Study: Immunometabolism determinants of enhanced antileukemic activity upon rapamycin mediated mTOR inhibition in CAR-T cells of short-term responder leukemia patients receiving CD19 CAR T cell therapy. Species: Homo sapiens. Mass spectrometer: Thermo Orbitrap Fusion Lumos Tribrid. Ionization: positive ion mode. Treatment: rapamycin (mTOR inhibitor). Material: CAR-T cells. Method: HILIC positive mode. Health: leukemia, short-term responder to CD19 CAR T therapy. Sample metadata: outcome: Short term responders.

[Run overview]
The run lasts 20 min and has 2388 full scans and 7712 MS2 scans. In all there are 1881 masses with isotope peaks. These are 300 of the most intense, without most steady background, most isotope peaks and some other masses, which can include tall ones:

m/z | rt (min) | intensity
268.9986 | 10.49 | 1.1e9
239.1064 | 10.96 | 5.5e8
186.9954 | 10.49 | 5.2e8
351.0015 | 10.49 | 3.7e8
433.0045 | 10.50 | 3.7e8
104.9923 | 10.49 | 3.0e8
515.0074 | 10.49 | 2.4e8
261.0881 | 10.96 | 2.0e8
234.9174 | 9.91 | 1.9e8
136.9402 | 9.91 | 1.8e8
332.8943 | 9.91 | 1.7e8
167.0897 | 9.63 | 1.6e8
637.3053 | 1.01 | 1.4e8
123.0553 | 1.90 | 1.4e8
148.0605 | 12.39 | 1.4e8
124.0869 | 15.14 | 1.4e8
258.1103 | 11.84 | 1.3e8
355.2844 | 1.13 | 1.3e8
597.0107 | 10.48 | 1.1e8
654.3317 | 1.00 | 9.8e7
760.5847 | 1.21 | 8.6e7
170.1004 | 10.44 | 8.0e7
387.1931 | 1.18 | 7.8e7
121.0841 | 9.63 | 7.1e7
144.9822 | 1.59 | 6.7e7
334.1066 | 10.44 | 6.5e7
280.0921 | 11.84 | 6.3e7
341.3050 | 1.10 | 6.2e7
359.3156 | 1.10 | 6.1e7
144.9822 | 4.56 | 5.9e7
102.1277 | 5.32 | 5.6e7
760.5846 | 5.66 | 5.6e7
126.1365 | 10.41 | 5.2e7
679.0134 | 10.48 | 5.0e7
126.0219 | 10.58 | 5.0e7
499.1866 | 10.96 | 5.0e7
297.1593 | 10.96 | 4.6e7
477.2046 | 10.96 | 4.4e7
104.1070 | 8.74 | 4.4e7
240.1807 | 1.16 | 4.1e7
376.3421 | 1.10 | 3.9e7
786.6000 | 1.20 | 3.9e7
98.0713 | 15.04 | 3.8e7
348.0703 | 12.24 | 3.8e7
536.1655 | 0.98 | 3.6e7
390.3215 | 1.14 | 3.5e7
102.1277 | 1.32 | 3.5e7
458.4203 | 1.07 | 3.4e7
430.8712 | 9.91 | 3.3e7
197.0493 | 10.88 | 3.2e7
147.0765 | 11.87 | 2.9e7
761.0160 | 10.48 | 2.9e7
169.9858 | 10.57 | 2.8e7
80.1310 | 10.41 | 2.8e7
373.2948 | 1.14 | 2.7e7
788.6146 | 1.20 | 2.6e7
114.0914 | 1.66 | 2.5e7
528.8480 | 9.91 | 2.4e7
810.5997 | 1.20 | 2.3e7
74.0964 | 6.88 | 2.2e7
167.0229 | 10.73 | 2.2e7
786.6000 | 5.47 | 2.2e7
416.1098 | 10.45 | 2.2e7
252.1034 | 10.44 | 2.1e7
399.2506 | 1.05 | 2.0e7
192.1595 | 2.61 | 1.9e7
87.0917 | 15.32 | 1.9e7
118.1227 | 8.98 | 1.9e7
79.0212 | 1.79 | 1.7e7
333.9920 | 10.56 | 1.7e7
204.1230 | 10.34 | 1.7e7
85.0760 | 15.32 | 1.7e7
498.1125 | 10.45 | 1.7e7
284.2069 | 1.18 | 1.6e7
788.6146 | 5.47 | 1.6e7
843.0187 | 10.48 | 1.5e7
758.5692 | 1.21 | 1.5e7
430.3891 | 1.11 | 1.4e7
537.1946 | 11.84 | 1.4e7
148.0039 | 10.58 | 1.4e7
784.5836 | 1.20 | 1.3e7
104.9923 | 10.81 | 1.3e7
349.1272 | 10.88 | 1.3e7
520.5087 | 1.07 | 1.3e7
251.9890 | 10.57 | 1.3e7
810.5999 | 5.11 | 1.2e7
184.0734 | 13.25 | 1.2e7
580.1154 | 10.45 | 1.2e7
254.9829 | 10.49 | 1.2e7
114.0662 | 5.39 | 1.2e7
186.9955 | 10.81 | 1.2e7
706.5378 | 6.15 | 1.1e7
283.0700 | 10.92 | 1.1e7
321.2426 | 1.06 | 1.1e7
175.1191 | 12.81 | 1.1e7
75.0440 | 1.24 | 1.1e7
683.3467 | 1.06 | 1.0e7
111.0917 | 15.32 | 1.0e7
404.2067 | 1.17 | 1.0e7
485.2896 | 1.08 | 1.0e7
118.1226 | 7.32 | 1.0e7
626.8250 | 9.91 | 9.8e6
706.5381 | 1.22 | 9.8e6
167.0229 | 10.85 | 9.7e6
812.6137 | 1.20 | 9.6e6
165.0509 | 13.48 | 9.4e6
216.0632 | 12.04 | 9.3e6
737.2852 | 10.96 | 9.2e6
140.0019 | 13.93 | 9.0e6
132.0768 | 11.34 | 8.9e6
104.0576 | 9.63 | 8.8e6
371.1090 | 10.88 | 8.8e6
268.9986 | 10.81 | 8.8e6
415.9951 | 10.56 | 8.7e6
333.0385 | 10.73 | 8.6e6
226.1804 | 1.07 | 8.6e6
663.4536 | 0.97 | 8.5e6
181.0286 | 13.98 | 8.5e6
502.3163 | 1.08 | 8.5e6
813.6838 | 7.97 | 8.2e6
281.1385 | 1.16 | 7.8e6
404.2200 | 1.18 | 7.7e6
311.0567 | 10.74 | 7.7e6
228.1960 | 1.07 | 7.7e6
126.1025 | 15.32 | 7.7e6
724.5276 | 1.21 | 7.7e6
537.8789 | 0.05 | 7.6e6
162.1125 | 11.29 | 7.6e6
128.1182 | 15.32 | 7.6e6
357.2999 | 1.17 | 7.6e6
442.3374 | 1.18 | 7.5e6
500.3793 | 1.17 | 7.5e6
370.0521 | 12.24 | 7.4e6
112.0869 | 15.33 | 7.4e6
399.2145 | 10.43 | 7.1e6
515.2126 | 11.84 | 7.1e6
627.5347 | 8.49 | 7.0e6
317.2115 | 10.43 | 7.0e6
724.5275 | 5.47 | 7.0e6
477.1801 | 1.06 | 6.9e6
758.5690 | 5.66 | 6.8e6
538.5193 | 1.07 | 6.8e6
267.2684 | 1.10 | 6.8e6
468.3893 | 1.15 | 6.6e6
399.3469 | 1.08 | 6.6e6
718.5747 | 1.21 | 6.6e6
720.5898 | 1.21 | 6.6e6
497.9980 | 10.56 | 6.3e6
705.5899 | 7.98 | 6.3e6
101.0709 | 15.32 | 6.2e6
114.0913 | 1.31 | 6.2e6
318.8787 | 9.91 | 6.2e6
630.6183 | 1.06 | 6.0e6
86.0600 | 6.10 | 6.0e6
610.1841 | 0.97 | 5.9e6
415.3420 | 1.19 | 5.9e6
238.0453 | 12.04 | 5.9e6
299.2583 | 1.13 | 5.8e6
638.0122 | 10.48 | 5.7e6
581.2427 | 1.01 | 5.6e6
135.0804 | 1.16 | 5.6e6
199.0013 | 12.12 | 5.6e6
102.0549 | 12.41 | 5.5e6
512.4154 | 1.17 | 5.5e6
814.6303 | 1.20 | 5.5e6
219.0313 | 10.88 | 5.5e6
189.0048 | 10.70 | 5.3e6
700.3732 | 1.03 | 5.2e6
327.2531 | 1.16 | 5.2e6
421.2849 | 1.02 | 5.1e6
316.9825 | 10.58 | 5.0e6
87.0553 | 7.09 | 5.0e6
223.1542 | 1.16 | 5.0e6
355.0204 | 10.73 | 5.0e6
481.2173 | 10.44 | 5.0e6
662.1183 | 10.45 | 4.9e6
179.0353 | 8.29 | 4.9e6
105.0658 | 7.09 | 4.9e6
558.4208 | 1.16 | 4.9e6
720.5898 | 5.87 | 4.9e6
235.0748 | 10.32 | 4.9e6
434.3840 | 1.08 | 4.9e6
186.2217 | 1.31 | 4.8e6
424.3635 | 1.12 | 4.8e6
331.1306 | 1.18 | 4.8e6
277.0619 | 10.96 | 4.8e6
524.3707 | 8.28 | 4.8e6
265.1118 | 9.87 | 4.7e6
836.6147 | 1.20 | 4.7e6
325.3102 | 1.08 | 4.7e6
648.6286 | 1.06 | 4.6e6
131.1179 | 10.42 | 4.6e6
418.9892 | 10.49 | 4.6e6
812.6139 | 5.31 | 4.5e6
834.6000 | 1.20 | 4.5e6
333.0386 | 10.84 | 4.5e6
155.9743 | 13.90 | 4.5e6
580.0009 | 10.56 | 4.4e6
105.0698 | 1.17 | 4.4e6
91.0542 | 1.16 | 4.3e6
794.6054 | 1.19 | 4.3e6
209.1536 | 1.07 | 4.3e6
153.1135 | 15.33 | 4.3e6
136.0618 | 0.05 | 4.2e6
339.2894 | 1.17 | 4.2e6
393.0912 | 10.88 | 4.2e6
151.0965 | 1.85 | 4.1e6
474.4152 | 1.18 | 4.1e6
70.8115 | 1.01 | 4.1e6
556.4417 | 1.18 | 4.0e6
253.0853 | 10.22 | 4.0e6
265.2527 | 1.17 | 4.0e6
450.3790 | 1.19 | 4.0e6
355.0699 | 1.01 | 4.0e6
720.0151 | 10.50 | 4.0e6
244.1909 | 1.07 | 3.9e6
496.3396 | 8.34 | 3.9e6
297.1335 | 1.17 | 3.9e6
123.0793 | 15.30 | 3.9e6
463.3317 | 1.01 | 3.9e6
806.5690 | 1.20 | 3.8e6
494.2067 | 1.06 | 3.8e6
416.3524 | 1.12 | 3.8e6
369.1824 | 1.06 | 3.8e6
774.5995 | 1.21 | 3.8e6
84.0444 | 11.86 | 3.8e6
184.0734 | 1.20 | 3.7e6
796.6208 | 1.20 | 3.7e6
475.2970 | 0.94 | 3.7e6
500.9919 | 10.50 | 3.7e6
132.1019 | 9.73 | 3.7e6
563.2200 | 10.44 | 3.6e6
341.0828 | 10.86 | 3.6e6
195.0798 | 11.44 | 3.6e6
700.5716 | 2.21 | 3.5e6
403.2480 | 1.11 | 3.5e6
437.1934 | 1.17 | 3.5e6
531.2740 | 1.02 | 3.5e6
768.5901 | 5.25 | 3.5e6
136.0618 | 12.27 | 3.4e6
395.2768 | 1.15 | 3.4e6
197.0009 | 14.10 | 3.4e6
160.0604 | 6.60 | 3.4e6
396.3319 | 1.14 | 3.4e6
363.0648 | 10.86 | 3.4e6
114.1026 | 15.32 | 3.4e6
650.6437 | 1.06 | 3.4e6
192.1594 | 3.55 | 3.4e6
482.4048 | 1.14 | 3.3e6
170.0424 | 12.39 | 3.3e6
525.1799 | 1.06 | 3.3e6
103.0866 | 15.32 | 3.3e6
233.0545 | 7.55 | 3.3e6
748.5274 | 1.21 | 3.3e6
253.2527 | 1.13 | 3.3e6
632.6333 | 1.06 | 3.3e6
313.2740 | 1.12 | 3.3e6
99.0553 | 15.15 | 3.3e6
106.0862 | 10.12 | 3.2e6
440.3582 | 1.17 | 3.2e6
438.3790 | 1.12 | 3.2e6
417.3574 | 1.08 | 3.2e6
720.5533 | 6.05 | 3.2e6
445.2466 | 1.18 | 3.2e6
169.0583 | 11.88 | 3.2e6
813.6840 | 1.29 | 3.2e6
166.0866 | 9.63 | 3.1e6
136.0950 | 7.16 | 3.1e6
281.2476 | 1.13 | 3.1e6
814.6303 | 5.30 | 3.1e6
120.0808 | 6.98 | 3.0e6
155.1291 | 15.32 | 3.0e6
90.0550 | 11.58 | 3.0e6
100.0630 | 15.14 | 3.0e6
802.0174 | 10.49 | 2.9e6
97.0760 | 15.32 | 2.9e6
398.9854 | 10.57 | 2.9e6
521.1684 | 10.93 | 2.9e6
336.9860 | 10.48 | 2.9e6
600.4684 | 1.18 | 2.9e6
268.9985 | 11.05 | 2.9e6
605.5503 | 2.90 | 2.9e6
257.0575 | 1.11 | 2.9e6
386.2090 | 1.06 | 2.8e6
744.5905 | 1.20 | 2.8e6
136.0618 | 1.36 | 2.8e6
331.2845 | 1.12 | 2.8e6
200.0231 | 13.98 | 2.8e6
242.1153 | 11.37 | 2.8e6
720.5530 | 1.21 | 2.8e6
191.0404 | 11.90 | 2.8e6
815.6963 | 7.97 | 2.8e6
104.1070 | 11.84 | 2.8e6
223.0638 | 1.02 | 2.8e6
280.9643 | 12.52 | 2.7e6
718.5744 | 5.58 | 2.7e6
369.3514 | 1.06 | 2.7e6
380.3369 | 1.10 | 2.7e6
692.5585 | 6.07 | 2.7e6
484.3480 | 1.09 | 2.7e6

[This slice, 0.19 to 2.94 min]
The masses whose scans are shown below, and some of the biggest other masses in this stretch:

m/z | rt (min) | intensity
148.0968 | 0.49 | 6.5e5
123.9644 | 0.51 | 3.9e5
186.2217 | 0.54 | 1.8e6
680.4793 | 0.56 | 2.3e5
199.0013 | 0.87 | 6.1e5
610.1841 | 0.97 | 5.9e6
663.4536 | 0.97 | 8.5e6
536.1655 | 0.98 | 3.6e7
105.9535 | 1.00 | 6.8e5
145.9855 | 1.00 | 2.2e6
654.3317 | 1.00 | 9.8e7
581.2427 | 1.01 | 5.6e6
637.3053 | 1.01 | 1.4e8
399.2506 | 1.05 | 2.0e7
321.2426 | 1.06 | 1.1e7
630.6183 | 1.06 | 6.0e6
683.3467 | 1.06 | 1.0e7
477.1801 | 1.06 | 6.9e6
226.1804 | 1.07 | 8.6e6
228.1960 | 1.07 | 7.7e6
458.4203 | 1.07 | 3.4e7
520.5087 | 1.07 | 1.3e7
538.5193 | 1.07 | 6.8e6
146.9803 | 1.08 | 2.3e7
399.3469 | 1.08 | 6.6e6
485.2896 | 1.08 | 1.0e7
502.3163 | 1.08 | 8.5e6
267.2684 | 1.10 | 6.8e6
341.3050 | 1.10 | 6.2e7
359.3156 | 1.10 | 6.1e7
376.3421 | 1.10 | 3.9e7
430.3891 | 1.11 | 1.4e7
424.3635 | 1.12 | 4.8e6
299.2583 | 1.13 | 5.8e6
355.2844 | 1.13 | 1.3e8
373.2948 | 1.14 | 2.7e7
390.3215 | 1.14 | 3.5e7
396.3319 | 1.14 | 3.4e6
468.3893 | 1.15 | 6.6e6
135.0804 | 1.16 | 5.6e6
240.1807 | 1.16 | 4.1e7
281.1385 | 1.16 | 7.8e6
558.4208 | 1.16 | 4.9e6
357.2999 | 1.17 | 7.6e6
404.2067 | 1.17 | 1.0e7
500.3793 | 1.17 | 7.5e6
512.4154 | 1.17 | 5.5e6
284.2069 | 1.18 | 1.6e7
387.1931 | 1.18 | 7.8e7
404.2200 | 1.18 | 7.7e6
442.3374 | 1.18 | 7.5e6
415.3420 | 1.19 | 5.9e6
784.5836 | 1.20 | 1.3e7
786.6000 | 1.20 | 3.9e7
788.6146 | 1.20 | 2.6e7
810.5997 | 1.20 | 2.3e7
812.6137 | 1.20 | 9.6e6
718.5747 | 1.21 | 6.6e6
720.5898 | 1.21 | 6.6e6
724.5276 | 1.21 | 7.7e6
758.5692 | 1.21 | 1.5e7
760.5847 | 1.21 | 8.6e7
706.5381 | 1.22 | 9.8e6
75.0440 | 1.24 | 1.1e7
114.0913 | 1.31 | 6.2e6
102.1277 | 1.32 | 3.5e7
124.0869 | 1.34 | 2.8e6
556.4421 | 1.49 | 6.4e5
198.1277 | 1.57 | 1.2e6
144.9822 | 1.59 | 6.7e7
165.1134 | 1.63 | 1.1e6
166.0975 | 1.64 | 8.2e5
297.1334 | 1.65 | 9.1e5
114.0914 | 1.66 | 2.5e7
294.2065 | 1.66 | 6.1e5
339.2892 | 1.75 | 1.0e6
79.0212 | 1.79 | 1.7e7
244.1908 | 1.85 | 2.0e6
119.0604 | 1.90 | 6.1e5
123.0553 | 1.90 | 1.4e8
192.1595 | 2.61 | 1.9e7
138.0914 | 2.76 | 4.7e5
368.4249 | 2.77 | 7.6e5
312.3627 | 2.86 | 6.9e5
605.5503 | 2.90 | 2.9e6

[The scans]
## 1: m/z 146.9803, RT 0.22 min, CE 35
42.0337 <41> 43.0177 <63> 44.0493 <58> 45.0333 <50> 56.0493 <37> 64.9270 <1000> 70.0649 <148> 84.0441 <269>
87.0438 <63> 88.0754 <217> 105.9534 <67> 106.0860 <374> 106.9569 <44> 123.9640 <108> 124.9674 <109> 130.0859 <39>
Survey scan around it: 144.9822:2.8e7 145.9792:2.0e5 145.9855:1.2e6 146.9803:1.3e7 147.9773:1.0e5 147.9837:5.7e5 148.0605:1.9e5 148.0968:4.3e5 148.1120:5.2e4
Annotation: Likely inorganic or metal-containing ion. This scan alone may not settle the call. (p = 0.78)

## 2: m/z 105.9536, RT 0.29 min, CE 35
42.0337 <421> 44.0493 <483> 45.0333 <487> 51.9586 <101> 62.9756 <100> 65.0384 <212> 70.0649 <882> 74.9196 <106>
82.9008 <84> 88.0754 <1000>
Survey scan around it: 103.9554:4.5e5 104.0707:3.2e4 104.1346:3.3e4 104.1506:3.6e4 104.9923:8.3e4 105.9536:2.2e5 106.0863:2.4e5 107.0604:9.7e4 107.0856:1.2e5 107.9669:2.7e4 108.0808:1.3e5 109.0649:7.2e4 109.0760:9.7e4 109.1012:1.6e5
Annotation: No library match. No confident formula. The spectrum may be mixed.

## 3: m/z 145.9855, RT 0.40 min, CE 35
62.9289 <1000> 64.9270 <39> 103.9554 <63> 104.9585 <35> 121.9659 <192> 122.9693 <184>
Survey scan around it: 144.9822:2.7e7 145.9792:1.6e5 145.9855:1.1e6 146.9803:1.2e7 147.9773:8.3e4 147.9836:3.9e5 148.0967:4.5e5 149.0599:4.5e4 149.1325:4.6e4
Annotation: Likely inorganic or metal-containing ion. (p = 0.80)

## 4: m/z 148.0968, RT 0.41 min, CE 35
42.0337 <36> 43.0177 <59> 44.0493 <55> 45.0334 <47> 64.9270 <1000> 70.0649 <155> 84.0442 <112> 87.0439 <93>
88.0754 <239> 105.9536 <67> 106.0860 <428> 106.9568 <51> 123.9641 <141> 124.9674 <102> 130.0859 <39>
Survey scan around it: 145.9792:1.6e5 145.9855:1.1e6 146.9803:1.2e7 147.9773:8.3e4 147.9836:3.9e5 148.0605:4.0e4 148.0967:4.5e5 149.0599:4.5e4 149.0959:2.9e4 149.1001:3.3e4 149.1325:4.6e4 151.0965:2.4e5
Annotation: Composition C6H14NO3+; not identified further. Some main peaks are unassigned, so the spectrum may be mixed. The spectrum may be mixed.

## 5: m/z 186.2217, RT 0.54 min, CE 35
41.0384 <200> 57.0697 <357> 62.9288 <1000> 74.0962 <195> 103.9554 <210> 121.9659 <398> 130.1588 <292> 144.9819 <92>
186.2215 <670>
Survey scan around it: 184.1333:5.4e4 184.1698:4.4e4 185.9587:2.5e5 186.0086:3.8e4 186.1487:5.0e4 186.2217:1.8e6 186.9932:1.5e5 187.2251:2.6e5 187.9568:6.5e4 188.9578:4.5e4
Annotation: Composition C12H28N+; not identified further.

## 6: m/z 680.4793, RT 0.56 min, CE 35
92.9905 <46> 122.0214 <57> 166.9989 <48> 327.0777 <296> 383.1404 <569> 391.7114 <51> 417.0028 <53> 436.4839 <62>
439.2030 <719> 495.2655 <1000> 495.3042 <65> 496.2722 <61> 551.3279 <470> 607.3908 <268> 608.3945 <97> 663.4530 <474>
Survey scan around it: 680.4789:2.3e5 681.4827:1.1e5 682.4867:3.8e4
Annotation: Likely Tris(2,4-di-tert-butylphenyl)phosphate, CC(C)(C)c1ccc(OP(=O)(Oc2ccc(C(C)(C)C)cc2C(C)(C)C)Oc2ccc(C(C)(C)C)cc2C(C)(C)C)c(C(C)(C)C)c1 (C42H63O4P, [M+NH4]+). (p = 0.84). Class: Organic phosphoric acids and derivatives.
Fragment ions: m/z 327.0777 C18H16O4P+ | m/z 383.1404 C22H24O4P+ | m/z 439.2030 C26H32O4P+ | m/z 495.2655 C30H40O4P+ | m/z 551.3279 C34H48O4P+ | m/z 607.3908 C38H56O4P+ (loss of C4H11N) | m/z 663.4530 C42H64O4P+ (loss of NH3)
Structure candidates for C42H63O4P [M+NH4]+, most likely first: Tris(2,4-di-tert-butylphenyl)phosphate, CC(C)(C)c1ccc(OP(=O)(Oc2ccc(C(C)(C)C)cc2C(C)(C)C)Oc2ccc(C(C)(C)C)cc2C(C)(C)C)c(C(C)(C)C)c1: 0.84 | not listed: 0.16

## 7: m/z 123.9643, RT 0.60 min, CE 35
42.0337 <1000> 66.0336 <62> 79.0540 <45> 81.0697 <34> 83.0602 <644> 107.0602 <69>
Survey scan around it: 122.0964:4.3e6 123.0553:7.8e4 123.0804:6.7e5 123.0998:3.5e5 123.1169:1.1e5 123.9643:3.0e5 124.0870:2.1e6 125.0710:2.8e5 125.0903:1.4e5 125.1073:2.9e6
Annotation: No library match. No confident formula. The spectrum may be mixed.

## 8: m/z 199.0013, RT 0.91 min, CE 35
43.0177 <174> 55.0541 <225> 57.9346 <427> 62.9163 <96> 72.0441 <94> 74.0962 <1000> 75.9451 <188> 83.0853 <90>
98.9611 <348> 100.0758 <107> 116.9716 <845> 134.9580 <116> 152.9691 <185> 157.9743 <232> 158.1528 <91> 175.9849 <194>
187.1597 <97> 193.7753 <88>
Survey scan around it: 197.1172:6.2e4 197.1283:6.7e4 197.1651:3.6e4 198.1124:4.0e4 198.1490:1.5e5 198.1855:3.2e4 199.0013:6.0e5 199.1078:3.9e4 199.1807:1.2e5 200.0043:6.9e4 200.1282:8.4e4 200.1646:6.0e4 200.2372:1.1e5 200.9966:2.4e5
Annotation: Probably not a sample metabolite as such: nickel adduct ion, NiC6H9N2O2+. (p = 0.73)

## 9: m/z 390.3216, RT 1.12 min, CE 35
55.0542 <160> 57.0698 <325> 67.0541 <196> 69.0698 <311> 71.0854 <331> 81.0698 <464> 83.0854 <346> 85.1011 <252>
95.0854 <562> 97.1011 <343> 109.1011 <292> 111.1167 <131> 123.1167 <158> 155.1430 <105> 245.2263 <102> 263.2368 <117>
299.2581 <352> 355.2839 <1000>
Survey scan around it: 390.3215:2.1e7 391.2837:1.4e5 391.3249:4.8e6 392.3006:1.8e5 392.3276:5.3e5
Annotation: A weak lead: MG 18:1;O, C21H40O5, [M+NH4]+. (p = 0.68).
Fragment ions: m/z 55.0542 C4H7+ | m/z 57.0698 C4H9+ | m/z 67.0541 C5H7+ | m/z 69.0698 C5H9+ | m/z 71.0854 C5H11+ | m/z 81.0698 C6H9+ | m/z 83.0854 C6H11+ | m/z 85.1011 C6H13+ | m/z 95.0854 C7H11+ | m/z 97.1011 C7H13+ | m/z 109.1011 C8H13+ | m/z 111.1167 C8H15+ | m/z 123.1167 C9H15+ | m/z 155.1430 C10H19O+ | m/z 245.2263 C18H29+ | m/z 263.2368 C18H31O+ | m/z 299.2581 C18H35O3+ (loss of C3H9NO2) | m/z 355.2839 C21H39O4+ (loss of H2O + NH3)

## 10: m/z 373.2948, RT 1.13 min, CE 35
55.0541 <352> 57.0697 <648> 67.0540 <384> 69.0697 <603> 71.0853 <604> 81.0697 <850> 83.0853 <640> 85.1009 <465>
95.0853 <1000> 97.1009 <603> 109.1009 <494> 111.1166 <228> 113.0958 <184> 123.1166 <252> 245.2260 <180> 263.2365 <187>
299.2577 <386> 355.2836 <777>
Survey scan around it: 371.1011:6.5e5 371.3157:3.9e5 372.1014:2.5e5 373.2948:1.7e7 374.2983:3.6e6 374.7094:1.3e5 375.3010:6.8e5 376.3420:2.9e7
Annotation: Elutes with scan 9, and together they fit one molecule, C21H40O5, as [M+NH4]+ there and [M+H]+ here. Likely the lipid MG 18:1;O (C21H40O5, [M+H]+). (p = 0.79).
Fragment ions: m/z 55.0541 C4H7+ | m/z 57.0697 C4H9+ | m/z 67.0540 C5H7+ | m/z 69.0697 C5H9+ | m/z 71.0853 C5H11+ | m/z 81.0697 C6H9+ | m/z 83.0853 C6H11+ | m/z 85.1009 C6H13+ | m/z 95.0853 C7H11+ | m/z 97.1009 C7H13+ | m/z 109.1009 C8H13+ | m/z 111.1166 C8H15+ | m/z 113.0958 C7H13O+ | m/z 123.1166 C9H15+ | m/z 245.2260 C18H29+ | m/z 263.2365 C18H31O+ | m/z 299.2577 C18H35O3+ (loss of C3H6O2) | m/z 355.2836 C21H39O4+ (loss of H2O)

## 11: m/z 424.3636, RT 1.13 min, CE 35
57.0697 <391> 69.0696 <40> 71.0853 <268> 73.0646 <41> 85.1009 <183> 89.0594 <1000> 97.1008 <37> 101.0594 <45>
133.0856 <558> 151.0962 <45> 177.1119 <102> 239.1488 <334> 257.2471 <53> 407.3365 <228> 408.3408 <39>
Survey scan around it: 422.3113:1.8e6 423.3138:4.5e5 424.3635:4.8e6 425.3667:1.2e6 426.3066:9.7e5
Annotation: Tentatively Laureth-5, CCCCCCCCCCCCOCCOCCOCCOCCOCCO or a related isomer (C22H46O6, [M+NH4]+). (p = 0.60). Class: Organooxygen compounds.
Fragment ions: m/z 57.0697 C4H9+ | m/z 71.0853 C5H11+ | m/z 73.0646 C4H9O+ | m/z 85.1009 C6H13+ | m/z 101.0594 C5H9O2+ | m/z 151.0962 C6H15O4+ | m/z 239.1488 C10H23O6+ | m/z 407.3365 C22H47O6+ (loss of NH3)

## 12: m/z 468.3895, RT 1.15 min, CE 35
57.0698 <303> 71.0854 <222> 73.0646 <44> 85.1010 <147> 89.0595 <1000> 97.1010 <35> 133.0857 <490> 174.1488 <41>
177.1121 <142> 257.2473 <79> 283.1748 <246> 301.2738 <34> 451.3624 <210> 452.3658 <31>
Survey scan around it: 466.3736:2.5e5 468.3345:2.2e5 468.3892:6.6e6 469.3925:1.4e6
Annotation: Tentatively Hexaethylene glycol monododecyl ether, CCCCCCCCCCCCOCCOCCOCCOCCOCCOCCO or a related isomer (C24H50O7, [M+NH4]+). (p = 0.57). Class: Organooxygen compounds.
Fragment ions: m/z 57.0698 C4H9+ | m/z 71.0854 C5H11+ | m/z 73.0646 C4H9O+ | m/z 85.1010 C6H13+ | m/z 174.1488 C9H20NO2+ | m/z 257.2473 C16H33O2+ | m/z 283.1748 C12H27O7+ | m/z 451.3624 C24H51O7+ (loss of NH3)

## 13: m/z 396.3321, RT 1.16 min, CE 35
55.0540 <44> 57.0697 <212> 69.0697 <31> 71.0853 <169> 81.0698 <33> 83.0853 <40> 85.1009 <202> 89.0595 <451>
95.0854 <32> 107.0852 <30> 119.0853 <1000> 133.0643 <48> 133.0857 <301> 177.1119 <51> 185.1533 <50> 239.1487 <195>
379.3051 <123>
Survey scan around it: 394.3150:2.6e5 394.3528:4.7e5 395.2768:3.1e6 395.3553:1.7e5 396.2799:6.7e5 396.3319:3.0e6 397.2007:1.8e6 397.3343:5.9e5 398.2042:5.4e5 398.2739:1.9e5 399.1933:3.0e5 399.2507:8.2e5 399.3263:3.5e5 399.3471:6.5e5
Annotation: Tentative composition C20H46NO6+. This spectrum alone may not be enough to confirm it. (p = 0.84).
Fragment ions: m/z 55.0540 C4H7+ | m/z 57.0697 C4H9+ | m/z 71.0853 C5H11+ | m/z 83.0853 C6H11+ | m/z 85.1009 C6H13+ | m/z 89.0595 C4H9O2+ | m/z 119.0853 C9H11+ | m/z 133.0643 C9H9O+ | m/z 133.0857 C6H13O3+ | m/z 177.1119 C8H17O4+ | m/z 185.1533 C11H21O2+ | m/z 239.1487 C10H23O6+ | m/z 379.3051 C20H43O6+ (loss of NH3)
Structure candidates for C20H42O6 [M+NH4]+, most likely first: 2-[2-[2-[2-(2-decoxyethoxy)ethoxy]ethoxy]ethoxy]ethanol, CCCCCCCCCCOCCOCCOCCOCCOCCO: 0.40 | CCCCC(C)CCCCOCCOCCOCCOCCOCCO: 0.05 | CCCCCC(CCC)COCCOCCOCCOCCOCCO: 0.03 | not listed: 0.52

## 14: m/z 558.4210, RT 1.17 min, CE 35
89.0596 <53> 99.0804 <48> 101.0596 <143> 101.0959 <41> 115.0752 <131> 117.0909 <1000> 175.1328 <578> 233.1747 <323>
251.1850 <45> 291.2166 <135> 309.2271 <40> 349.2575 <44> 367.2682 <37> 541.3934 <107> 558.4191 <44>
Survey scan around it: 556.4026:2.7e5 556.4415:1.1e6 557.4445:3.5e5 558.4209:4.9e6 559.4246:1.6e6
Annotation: [M+NH4]+ of C27H56O10; best candidate, uncertain: PPG (9), CC(O)COC(C)COC(C)COC(C)COC(C)COC(C)COC(C)COC(C)COC(C)CO. (p = 0.65). Class: Organooxygen compounds.
Fragment ions: m/z 89.0596 C4H9O2+ | m/z 99.0804 C6H11O+ | m/z 101.0596 C5H9O2+ | m/z 101.0959 C6H13O+ | m/z 115.0752 C6H11O2+ | m/z 117.0909 C6H13O2+ | m/z 175.1328 C9H19O3+ | m/z 233.1747 C12H25O4+ | m/z 251.1850 C12H27O5+ | m/z 291.2166 C15H31O5+ | m/z 309.2271 C15H33O6+ | m/z 541.3934 C27H57O10+ (loss of NH3) | m/z 558.4191 precursor
Structure candidates for C27H56O10 [M+NH4]+, most likely first: PPG (9), CC(O)COC(C)COC(C)COC(C)COC(C)COC(C)COC(C)COC(C)COC(C)CO: 0.65 | not listed: 0.35

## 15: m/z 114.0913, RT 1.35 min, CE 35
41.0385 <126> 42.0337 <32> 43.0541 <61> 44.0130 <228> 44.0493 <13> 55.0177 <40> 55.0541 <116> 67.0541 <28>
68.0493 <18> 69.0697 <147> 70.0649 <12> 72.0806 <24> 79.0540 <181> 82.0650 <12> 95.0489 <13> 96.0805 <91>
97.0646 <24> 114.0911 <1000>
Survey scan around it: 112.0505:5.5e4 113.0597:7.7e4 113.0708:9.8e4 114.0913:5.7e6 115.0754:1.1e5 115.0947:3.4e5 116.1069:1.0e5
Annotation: Composition C6H12NO+; not identified further. (p = 1.00). Class: Lactams.
Fragment ions: m/z 41.0385 C3H5+ (loss of C3H7NO) | m/z 42.0337 C2H4N+ (loss of C4H8O) | m/z 43.0541 C3H7+ (loss of C3H5NO) | m/z 44.0130 CH2NO+ (loss of C5H10) | m/z 44.0493 C2H6N+ (loss of C4H6O) | m/z 55.0177 C3H3O+ (loss of C3H9N) | m/z 55.0541 C4H7+ (loss of C2H5NO) | m/z 67.0541 C5H7+ (loss of CH5NO) | m/z 68.0493 C4H6N+ (loss of C2H6O) | m/z 69.0697 C5H9+ (loss of CH3NO) | m/z 70.0649 C4H8N+ (loss of C2H4O) | m/z 72.0806 C4H10N+ (loss of C2H2O) | m/z 79.0540 C6H7+ (loss of H2O + NH3) | m/z 82.0650 C5H8N+ (loss of CH4O) | m/z 96.0805 C6H10N+ (loss of H2O) | m/z 97.0646 C6H9O+ (loss of NH3) | m/z 114.0911 precursor

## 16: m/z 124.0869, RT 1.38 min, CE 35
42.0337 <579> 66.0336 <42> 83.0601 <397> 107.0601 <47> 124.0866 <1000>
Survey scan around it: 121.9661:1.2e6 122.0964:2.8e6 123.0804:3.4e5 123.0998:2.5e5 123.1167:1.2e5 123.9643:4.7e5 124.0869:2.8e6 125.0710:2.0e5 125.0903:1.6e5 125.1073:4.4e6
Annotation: Composition C6H10N3+; not identified further. (p = 0.98).
Fragment ions: m/z 42.0337 C2H4N+ (loss of C4H6N2) | m/z 66.0336 C4H4N+ (loss of C2H6N2) | m/z 83.0601 C4H7N2+ (loss of C2H3N) | m/z 107.0601 C6H7N2+ (loss of NH3) | m/z 124.0866 precursor

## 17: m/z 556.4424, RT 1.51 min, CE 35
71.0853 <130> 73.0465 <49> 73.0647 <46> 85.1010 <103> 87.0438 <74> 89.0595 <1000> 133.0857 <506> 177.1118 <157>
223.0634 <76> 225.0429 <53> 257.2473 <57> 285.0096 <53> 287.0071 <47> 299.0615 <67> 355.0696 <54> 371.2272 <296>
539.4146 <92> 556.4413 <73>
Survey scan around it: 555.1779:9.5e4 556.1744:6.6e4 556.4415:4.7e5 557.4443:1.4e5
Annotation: Tentatively Octaethylene glycol monododecyl ether, CCCCCCCCCCCCOCCOCCOCCOCCOCCOCCOCCOCCO or a related isomer (C28H58O9, [M+NH4]+). (p = 0.62). Class: Organooxygen compounds.
Fragment ions: m/z 71.0853 C5H11+ | m/z 73.0647 C4H9O+ | m/z 85.1010 C6H13+ | m/z 87.0438 C4H7O2+ | m/z 89.0595 C4H9O2+ | m/z 133.0857 C6H13O3+ | m/z 177.1118 C8H17O4+ | m/z 257.2473 C16H33O2+ | m/z 371.2272 C16H35O9+ | m/z 539.4146 C28H59O9+ (loss of NH3) | m/z 556.4413 precursor

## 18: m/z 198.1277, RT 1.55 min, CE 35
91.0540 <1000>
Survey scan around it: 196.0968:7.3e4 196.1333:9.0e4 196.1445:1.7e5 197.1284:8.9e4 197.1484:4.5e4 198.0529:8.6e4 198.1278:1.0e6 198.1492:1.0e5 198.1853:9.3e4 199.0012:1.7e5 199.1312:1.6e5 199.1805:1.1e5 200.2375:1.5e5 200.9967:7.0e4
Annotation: Composition C14H16N+; not identified further. (p = 1.00).
Fragment ions: m/z 91.0540 C7H7+

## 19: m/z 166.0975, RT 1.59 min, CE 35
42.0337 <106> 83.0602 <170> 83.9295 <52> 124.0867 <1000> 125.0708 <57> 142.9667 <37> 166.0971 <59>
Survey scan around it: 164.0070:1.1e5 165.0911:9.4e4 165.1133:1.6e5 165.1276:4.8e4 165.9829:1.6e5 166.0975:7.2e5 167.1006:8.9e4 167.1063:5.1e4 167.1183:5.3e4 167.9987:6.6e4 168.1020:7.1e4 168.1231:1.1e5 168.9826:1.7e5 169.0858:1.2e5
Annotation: Likely formula C8H11N3O ([M+H]+, ion C8H12N3O+). (p = 0.99).
Fragment ions: m/z 42.0337 C2H4N+ | m/z 83.0602 C4H7N2+ (loss of C4H5NO) | m/z 124.0867 C6H10N3+ (loss of C2H2O) | m/z 125.0708 C6H9N2O+ (loss of C2H3N) | m/z 166.0971 precursor

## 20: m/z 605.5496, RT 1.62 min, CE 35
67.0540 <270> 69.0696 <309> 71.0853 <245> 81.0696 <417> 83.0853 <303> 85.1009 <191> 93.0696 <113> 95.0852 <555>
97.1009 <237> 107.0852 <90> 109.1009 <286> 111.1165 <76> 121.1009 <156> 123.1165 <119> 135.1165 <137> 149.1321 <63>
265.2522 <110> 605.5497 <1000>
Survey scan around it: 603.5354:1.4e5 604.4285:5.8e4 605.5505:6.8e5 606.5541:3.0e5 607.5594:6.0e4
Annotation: Likely formula C39H74O5 ([M+H-H2O]+, ion C39H73O4+). (p = 0.97). Class: Glycerolipids.
Fragment ions: m/z 67.0540 C5H7+ | m/z 69.0696 C5H9+ | m/z 71.0853 C5H11+ | m/z 81.0696 C6H9+ | m/z 83.0853 C6H11+ | m/z 85.1009 C6H13+ | m/z 93.0696 C7H9+ | m/z 95.0852 C7H11+ | m/z 97.1009 C7H13+ | m/z 107.0852 C8H11+ | m/z 109.1009 C8H13+ | m/z 111.1165 C8H15+ | m/z 121.1009 C9H13+ | m/z 123.1165 C9H15+ | m/z 135.1165 C10H15+ | m/z 149.1321 C11H17+ | m/z 265.2522 C18H33O+ | m/z 605.5497 precursor

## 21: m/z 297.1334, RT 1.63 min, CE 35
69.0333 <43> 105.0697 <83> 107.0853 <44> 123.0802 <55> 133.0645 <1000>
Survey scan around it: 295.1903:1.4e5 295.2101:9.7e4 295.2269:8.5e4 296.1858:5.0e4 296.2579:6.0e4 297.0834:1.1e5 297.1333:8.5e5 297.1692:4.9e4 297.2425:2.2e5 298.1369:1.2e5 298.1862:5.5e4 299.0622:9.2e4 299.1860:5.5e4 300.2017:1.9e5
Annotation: Likely formula C15H20O6 ([M+H]+, ion C15H21O6+). (p = 0.90).
Fragment ions: m/z 69.0333 C4H5O+ | m/z 105.0697 C8H9+ | m/z 107.0853 C8H11+ | m/z 123.0802 C8H11O+ | m/z 133.0645 C9H9O+

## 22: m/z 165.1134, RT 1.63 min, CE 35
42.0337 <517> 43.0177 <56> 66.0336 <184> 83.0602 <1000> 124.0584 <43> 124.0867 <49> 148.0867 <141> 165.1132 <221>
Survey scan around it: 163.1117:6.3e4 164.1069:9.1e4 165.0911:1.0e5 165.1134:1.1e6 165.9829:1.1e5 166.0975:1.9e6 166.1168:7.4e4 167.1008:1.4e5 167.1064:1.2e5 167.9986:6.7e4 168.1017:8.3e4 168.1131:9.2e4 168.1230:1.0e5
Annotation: Composition C8H13N4+; not identified further. (p = 0.94).
Fragment ions: m/z 42.0337 C2H4N+ | m/z 66.0336 C4H4N+ (loss of C4H9N3) | m/z 83.0602 C4H7N2+ (loss of C4H6N2) | m/z 124.0867 C6H10N3+ (loss of C2H3N) | m/z 148.0867 C8H10N3+ (loss of NH3) | m/z 165.1132 precursor

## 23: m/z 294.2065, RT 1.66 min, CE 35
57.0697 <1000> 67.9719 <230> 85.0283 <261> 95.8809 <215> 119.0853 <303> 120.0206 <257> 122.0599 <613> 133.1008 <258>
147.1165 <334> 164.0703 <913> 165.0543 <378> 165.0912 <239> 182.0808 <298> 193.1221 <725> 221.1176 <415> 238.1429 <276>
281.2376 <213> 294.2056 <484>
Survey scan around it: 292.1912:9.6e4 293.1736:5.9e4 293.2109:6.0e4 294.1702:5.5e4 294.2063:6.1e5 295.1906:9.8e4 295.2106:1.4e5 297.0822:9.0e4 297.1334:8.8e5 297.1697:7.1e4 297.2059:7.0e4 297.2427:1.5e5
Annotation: Likely formula C17H27NO3 ([M+H]+, ion C17H28NO3+). (p = 0.75).
Fragment ions: m/z 57.0697 C4H9+ | m/z 85.0283 C4H5O2+ | m/z 119.0853 C9H11+ | m/z 120.0206 C7H4O2+• | m/z 122.0599 C7H8NO+ | m/z 133.1008 C10H13+ | m/z 147.1165 C11H15+ | m/z 164.0703 C9H10NO2+ | m/z 165.0543 C9H9O3+ | m/z 165.0912 C10H13O2+ | m/z 182.0808 C9H12NO3+ | m/z 193.1221 C12H17O2+ | m/z 221.1176 C13H17O3+ (loss of C4H11N) | m/z 238.1429 C13H20NO3+ (loss of C4H8) | m/z 294.2056 precursor

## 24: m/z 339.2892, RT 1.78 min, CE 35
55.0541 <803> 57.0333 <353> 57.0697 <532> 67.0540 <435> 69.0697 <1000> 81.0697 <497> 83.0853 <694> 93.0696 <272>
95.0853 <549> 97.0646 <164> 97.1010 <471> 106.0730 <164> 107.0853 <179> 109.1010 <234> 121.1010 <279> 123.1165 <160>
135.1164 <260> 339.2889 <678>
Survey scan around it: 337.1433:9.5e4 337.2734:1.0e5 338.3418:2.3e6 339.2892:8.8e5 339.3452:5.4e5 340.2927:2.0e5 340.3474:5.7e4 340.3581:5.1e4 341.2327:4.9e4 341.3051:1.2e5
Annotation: Likely formula C21H40O4 ([M+H-H2O]+, ion C21H39O3+). (p = 0.94). Class: Glycerolipids.
Fragment ions: m/z 55.0541 C4H7+ | m/z 57.0333 C3H5O+ | m/z 57.0697 C4H9+ | m/z 67.0540 C5H7+ | m/z 69.0697 C5H9+ | m/z 81.0697 C6H9+ | m/z 83.0853 C6H11+ | m/z 93.0696 C7H9+ | m/z 95.0853 C7H11+ | m/z 97.0646 C6H9O+ | m/z 97.1010 C7H13+ | m/z 107.0853 C8H11+ | m/z 109.1010 C8H13+ | m/z 121.1010 C9H13+ | m/z 123.1165 C9H15+ | m/z 135.1164 C10H15+ | m/z 339.2889 precursor

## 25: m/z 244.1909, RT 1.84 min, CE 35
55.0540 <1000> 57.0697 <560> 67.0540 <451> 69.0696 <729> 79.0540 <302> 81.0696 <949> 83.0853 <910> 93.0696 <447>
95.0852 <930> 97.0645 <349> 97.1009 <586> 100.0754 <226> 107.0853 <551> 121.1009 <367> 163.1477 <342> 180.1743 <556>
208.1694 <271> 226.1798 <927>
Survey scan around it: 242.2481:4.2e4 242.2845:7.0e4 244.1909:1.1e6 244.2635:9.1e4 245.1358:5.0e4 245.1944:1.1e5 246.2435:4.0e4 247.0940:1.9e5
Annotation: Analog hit: Brassylic acid | O=C(O)CCCCCCCCCCCC(=O)O | [M+H]+ | delta -0.9840 | +HN -O. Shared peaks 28, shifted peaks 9. That gives C13H25NO3 ([M+H]+). Most simply O replaced by NH (such as acid to amide), position undetermined. Treat the relationship as a lead only.
Fragment ions: m/z 55.0540 C4H7+ | m/z 57.0697 C4H9+ | m/z 67.0540 C5H7+ | m/z 69.0696 C5H9+ | m/z 79.0540 C6H7+ | m/z 81.0696 C6H9+ | m/z 83.0853 C6H11+ | m/z 93.0696 C7H9+ | m/z 95.0852 C7H11+ | m/z 97.0645 C6H9O+ | m/z 97.1009 C7H13+ | m/z 100.0754 C5H10NO+ | m/z 107.0853 C8H11+ | m/z 121.1009 C9H13+ | m/z 163.1477 C12H19+ | m/z 180.1743 C12H22N+ (loss of CH2O2 + H2O) | m/z 208.1694 C13H22NO+ (loss of 2 H2O) | m/z 226.1798 C13H24NO2+ (loss of H2O)

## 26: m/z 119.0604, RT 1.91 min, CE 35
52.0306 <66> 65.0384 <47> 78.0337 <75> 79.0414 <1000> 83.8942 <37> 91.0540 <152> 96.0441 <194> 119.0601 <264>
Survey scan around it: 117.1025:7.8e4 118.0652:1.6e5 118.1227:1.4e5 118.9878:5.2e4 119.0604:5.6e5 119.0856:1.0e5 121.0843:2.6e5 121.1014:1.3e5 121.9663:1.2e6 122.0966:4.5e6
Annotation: Tentative composition C7H7N2+. (p = 0.70).
Fragment ions: m/z 65.0384 C5H5+ (loss of C2H2N2) | m/z 78.0337 C5H4N+ (loss of C2H3N) | m/z 79.0414 C5H5N+• | m/z 119.0601 precursor

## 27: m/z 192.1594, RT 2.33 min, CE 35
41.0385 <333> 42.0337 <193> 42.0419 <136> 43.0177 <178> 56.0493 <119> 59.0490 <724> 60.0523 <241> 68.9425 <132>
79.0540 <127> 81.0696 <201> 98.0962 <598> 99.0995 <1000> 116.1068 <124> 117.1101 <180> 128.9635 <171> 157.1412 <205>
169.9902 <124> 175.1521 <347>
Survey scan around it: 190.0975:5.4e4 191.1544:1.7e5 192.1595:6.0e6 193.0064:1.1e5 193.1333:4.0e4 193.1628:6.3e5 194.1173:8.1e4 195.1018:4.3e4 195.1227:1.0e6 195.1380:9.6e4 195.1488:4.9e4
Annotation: Composition C9H22NO3+; not identified further. Some main peaks are unassigned, so the spectrum may be mixed.

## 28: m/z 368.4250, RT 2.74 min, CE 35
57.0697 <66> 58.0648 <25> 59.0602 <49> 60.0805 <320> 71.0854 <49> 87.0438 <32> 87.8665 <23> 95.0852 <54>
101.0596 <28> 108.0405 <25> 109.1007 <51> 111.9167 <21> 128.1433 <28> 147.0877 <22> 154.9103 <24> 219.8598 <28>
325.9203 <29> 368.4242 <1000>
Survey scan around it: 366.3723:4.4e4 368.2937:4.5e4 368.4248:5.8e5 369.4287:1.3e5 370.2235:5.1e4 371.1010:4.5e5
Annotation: Tentatively docosyl(trimethyl)azanium, CCCCCCCCCCCCCCCCCCCCCC[N+](C)(C)C or a related isomer (C25H54N, [M]+). (p = 0.57). Class: Organonitrogen compounds.
Fragment ions: m/z 57.0697 C4H9+ | m/z 58.0648 C3H8N+ | m/z 60.0805 C3H10N+ | m/z 71.0854 C5H11+ | m/z 128.1433 C8H18N+ | m/z 368.4242 precursor

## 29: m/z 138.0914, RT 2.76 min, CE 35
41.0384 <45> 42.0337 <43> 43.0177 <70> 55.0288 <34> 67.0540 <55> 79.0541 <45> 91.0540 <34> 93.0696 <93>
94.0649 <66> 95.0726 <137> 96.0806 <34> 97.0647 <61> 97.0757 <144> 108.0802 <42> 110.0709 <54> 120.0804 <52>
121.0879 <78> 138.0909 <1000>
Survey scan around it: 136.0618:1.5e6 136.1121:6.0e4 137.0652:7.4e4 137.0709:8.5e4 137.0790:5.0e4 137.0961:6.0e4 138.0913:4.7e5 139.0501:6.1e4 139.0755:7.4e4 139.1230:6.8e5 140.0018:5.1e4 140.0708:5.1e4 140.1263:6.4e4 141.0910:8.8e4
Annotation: Composition C8H12NO+; not identified further. (p = 0.99).
Fragment ions: m/z 41.0384 C3H5+ (loss of C5H7NO) | m/z 42.0337 C2H4N+ (loss of C6H8O) | m/z 43.0177 C2H3O+ (loss of C6H9N) | m/z 67.0540 C5H7+ (loss of C3H5NO) | m/z 79.0541 C6H7+ (loss of C2H5NO) | m/z 91.0540 C7H7+ (loss of CH5NO) | m/z 93.0696 C7H9+ (loss of CH3NO) | m/z 94.0649 C6H8N+ (loss of C2H4O) | m/z 96.0806 C6H10N+ (loss of C2H2O) | m/z 97.0647 C6H9O+ (loss of C2H3N) | m/z 108.0802 C7H10N+ (loss of CH2O) | m/z 120.0804 C8H10N+ (loss of H2O) | m/z 121.0879 C8H11N+• | m/z 138.0909 precursor

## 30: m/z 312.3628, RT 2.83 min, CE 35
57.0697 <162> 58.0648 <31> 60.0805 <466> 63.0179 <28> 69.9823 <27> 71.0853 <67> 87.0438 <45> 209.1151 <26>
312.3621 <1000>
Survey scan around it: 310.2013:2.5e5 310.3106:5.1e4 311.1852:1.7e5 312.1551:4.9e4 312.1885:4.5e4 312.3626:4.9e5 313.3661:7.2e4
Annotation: [M]+ of C21H46N; probably trimethyl(octadecyl)azanium, CCCCCCCCCCCCCCCCCC[N+](C)(C)C or a near isomer. (p = 0.77). Class: Organonitrogen compounds.
Fragment ions: m/z 57.0697 C4H9+ | m/z 58.0648 C3H8N+ | m/z 60.0805 C3H10N+ | m/z 71.0853 C5H11+ | m/z 312.3621 precursor

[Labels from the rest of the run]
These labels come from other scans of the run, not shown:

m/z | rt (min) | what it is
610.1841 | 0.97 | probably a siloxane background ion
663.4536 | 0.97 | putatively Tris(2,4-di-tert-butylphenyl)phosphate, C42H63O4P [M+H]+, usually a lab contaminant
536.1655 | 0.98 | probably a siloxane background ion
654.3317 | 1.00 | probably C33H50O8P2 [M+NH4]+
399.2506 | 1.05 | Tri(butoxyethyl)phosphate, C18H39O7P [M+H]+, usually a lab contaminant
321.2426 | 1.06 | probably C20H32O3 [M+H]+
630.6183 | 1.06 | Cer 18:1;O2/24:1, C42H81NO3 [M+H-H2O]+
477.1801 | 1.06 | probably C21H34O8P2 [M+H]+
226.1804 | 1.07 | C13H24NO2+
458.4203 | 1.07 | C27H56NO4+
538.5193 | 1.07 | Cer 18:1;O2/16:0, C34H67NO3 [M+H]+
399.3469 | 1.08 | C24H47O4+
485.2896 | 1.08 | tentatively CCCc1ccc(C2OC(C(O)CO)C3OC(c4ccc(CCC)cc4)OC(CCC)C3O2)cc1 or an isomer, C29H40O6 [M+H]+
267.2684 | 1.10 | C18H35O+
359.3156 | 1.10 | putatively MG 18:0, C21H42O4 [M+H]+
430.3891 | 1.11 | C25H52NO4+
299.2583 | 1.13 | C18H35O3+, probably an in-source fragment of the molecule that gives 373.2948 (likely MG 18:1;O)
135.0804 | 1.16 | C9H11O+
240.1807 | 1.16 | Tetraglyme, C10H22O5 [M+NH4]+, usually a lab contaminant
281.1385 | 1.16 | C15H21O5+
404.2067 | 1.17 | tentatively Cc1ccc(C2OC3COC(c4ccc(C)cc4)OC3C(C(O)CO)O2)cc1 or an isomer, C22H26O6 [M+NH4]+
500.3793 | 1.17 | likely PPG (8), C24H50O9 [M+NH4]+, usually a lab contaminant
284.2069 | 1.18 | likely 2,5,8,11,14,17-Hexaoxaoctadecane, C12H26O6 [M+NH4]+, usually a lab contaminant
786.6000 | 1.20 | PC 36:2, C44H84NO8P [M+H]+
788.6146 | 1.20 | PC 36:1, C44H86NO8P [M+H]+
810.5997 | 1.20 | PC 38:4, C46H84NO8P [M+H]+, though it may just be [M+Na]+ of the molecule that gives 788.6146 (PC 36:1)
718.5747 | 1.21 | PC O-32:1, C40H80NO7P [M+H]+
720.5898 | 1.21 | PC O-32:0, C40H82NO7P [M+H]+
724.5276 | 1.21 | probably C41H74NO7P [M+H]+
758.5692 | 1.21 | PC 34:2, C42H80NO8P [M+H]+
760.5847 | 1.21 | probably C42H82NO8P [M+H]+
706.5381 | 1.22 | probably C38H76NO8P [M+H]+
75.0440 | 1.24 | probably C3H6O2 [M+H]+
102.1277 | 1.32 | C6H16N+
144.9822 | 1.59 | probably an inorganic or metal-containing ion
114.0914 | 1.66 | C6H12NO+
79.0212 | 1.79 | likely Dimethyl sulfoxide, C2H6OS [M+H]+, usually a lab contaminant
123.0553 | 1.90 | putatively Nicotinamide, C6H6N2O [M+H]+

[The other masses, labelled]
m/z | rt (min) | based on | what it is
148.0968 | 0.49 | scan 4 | probably C6H14NO3+ (the spectrum may be mixed)
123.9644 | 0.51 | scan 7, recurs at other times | unknown (perhaps background, or a peak's tail)
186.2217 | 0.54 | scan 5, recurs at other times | probably C12H28N+ (perhaps background, or a peak's tail)
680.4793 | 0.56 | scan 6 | likely Tris(2,4-di-tert-butylphenyl)phosphate, C42H63O4P [M+NH4]+, usually a lab contaminant
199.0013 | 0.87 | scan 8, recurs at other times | probably a nickel adduct ion (perhaps background, or a peak's tail)
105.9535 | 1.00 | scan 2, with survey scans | probably an isotope peak of 103.9554
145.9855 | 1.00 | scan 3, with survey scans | probably an isotope peak of 144.9822
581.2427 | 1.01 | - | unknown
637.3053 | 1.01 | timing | probably [M+H]+ of the molecule that gives 654.3317 (C33H50O8P2)
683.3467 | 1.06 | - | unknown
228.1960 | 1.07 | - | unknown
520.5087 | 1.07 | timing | probably [M+H-H2O]+ of the molecule that gives 538.5193 (Cer 18:1;O2/16:0)
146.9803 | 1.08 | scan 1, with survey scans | probably an isotope peak of 144.9822
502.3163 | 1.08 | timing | probably [M+NH4]+ of the molecule that gives 485.2896 (C29H40O6)
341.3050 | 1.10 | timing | probably [M+H-H2O]+ of the molecule that gives 359.3156 (putatively MG 18:0)
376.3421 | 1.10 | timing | probably [M+NH4]+ of the molecule that gives 359.3156 (putatively MG 18:0)
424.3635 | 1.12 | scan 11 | tentatively Laureth-5 or an isomer, C22H46O6 [M+NH4]+, usually a lab contaminant
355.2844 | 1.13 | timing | probably [M+H-H2O]+ of the molecule that gives 373.2948 (likely MG 18:1;O)
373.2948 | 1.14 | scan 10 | likely MG 18:1;O, C21H40O5 [M+H]+
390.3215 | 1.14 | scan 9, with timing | probably [M+NH4]+ of the molecule that gives 373.2948 (likely MG 18:1;O)
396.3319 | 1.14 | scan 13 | tentatively C20H46NO6+, in a PEG-type series, so probably a contaminant
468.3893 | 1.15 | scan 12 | tentatively Hexaethylene glycol monododecyl ether or an isomer, C24H50O7 [M+NH4]+, usually a lab contaminant
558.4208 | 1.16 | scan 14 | tentatively PPG (9), C27H56O10 [M+NH4]+, usually a lab contaminant
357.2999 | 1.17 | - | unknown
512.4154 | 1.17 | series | likely an ethoxylated polymer, in a series with steps of C2H4O
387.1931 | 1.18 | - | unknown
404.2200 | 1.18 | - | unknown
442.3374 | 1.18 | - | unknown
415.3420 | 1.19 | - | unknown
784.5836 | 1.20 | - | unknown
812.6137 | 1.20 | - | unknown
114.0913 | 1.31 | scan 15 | C6H12NO+
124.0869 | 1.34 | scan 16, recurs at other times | C6H10N3+ (perhaps background, or a peak's tail)
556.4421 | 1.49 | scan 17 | tentatively Octaethylene glycol monododecyl ether or an isomer, C28H58O9 [M+NH4]+, usually a lab contaminant
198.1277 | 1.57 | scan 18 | C14H16N+
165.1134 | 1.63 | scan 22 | C8H13N4+
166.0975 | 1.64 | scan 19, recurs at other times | probably C8H11N3O [M+H]+ (perhaps background, or a peak's tail)
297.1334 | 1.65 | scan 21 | probably C15H20O6 [M+H]+
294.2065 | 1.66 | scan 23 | probably C17H27NO3 [M+H]+
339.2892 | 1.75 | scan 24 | probably C21H40O4 [M+H-H2O]+
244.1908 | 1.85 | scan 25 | probably C13H25NO3 [M+H]+
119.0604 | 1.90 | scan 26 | tentatively C7H7N2+
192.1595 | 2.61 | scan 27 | probably C9H22NO3+ (the spectrum may be mixed)
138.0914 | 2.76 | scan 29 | C8H12NO+
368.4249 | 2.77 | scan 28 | tentatively docosyl(trimethyl)azanium or an isomer, C25H54N [M]+, usually a lab contaminant
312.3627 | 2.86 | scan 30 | likely trimethyl(octadecyl)azanium or an isomer, C21H46N [M]+, usually a lab contaminant
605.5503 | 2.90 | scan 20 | probably C39H74O5 [M+H-H2O]+

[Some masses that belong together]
- At 1.00 min, 2 masses probably come from one molecule, C33H50O8P2: 654.3317 [M+NH4]+ and 637.3053 [M+H]+.
- At 1.07 min, 2 masses probably come from one molecule, Cer 18:1;O2/16:0 (C34H67NO3): 538.5193 [M+H]+ and 520.5087 [M+H-H2O]+.
- At 1.08 min, 2 masses probably come from one molecule, tentatively CCCc1ccc(C2OC(C(O)CO)C3OC(c4ccc(CCC)cc4)OC(CCC)C3O2)cc1 or an isomer (C29H40O6): 485.2896 [M+H]+ and 502.3163 [M+NH4]+.
- At 1.10 min, 3 masses probably come from one molecule, putatively MG 18:0 (C21H42O4): 359.3156 [M+H]+, 376.3421 [M+NH4]+ and 341.3050 [M+H-H2O]+.
- At 1.14 min, 4 masses probably come from one molecule, likely MG 18:1;O (C21H40O5): 373.2948 [M+H]+, 390.3215 [M+NH4]+, 355.2844 [M+H-H2O]+ and 299.2583 fragment.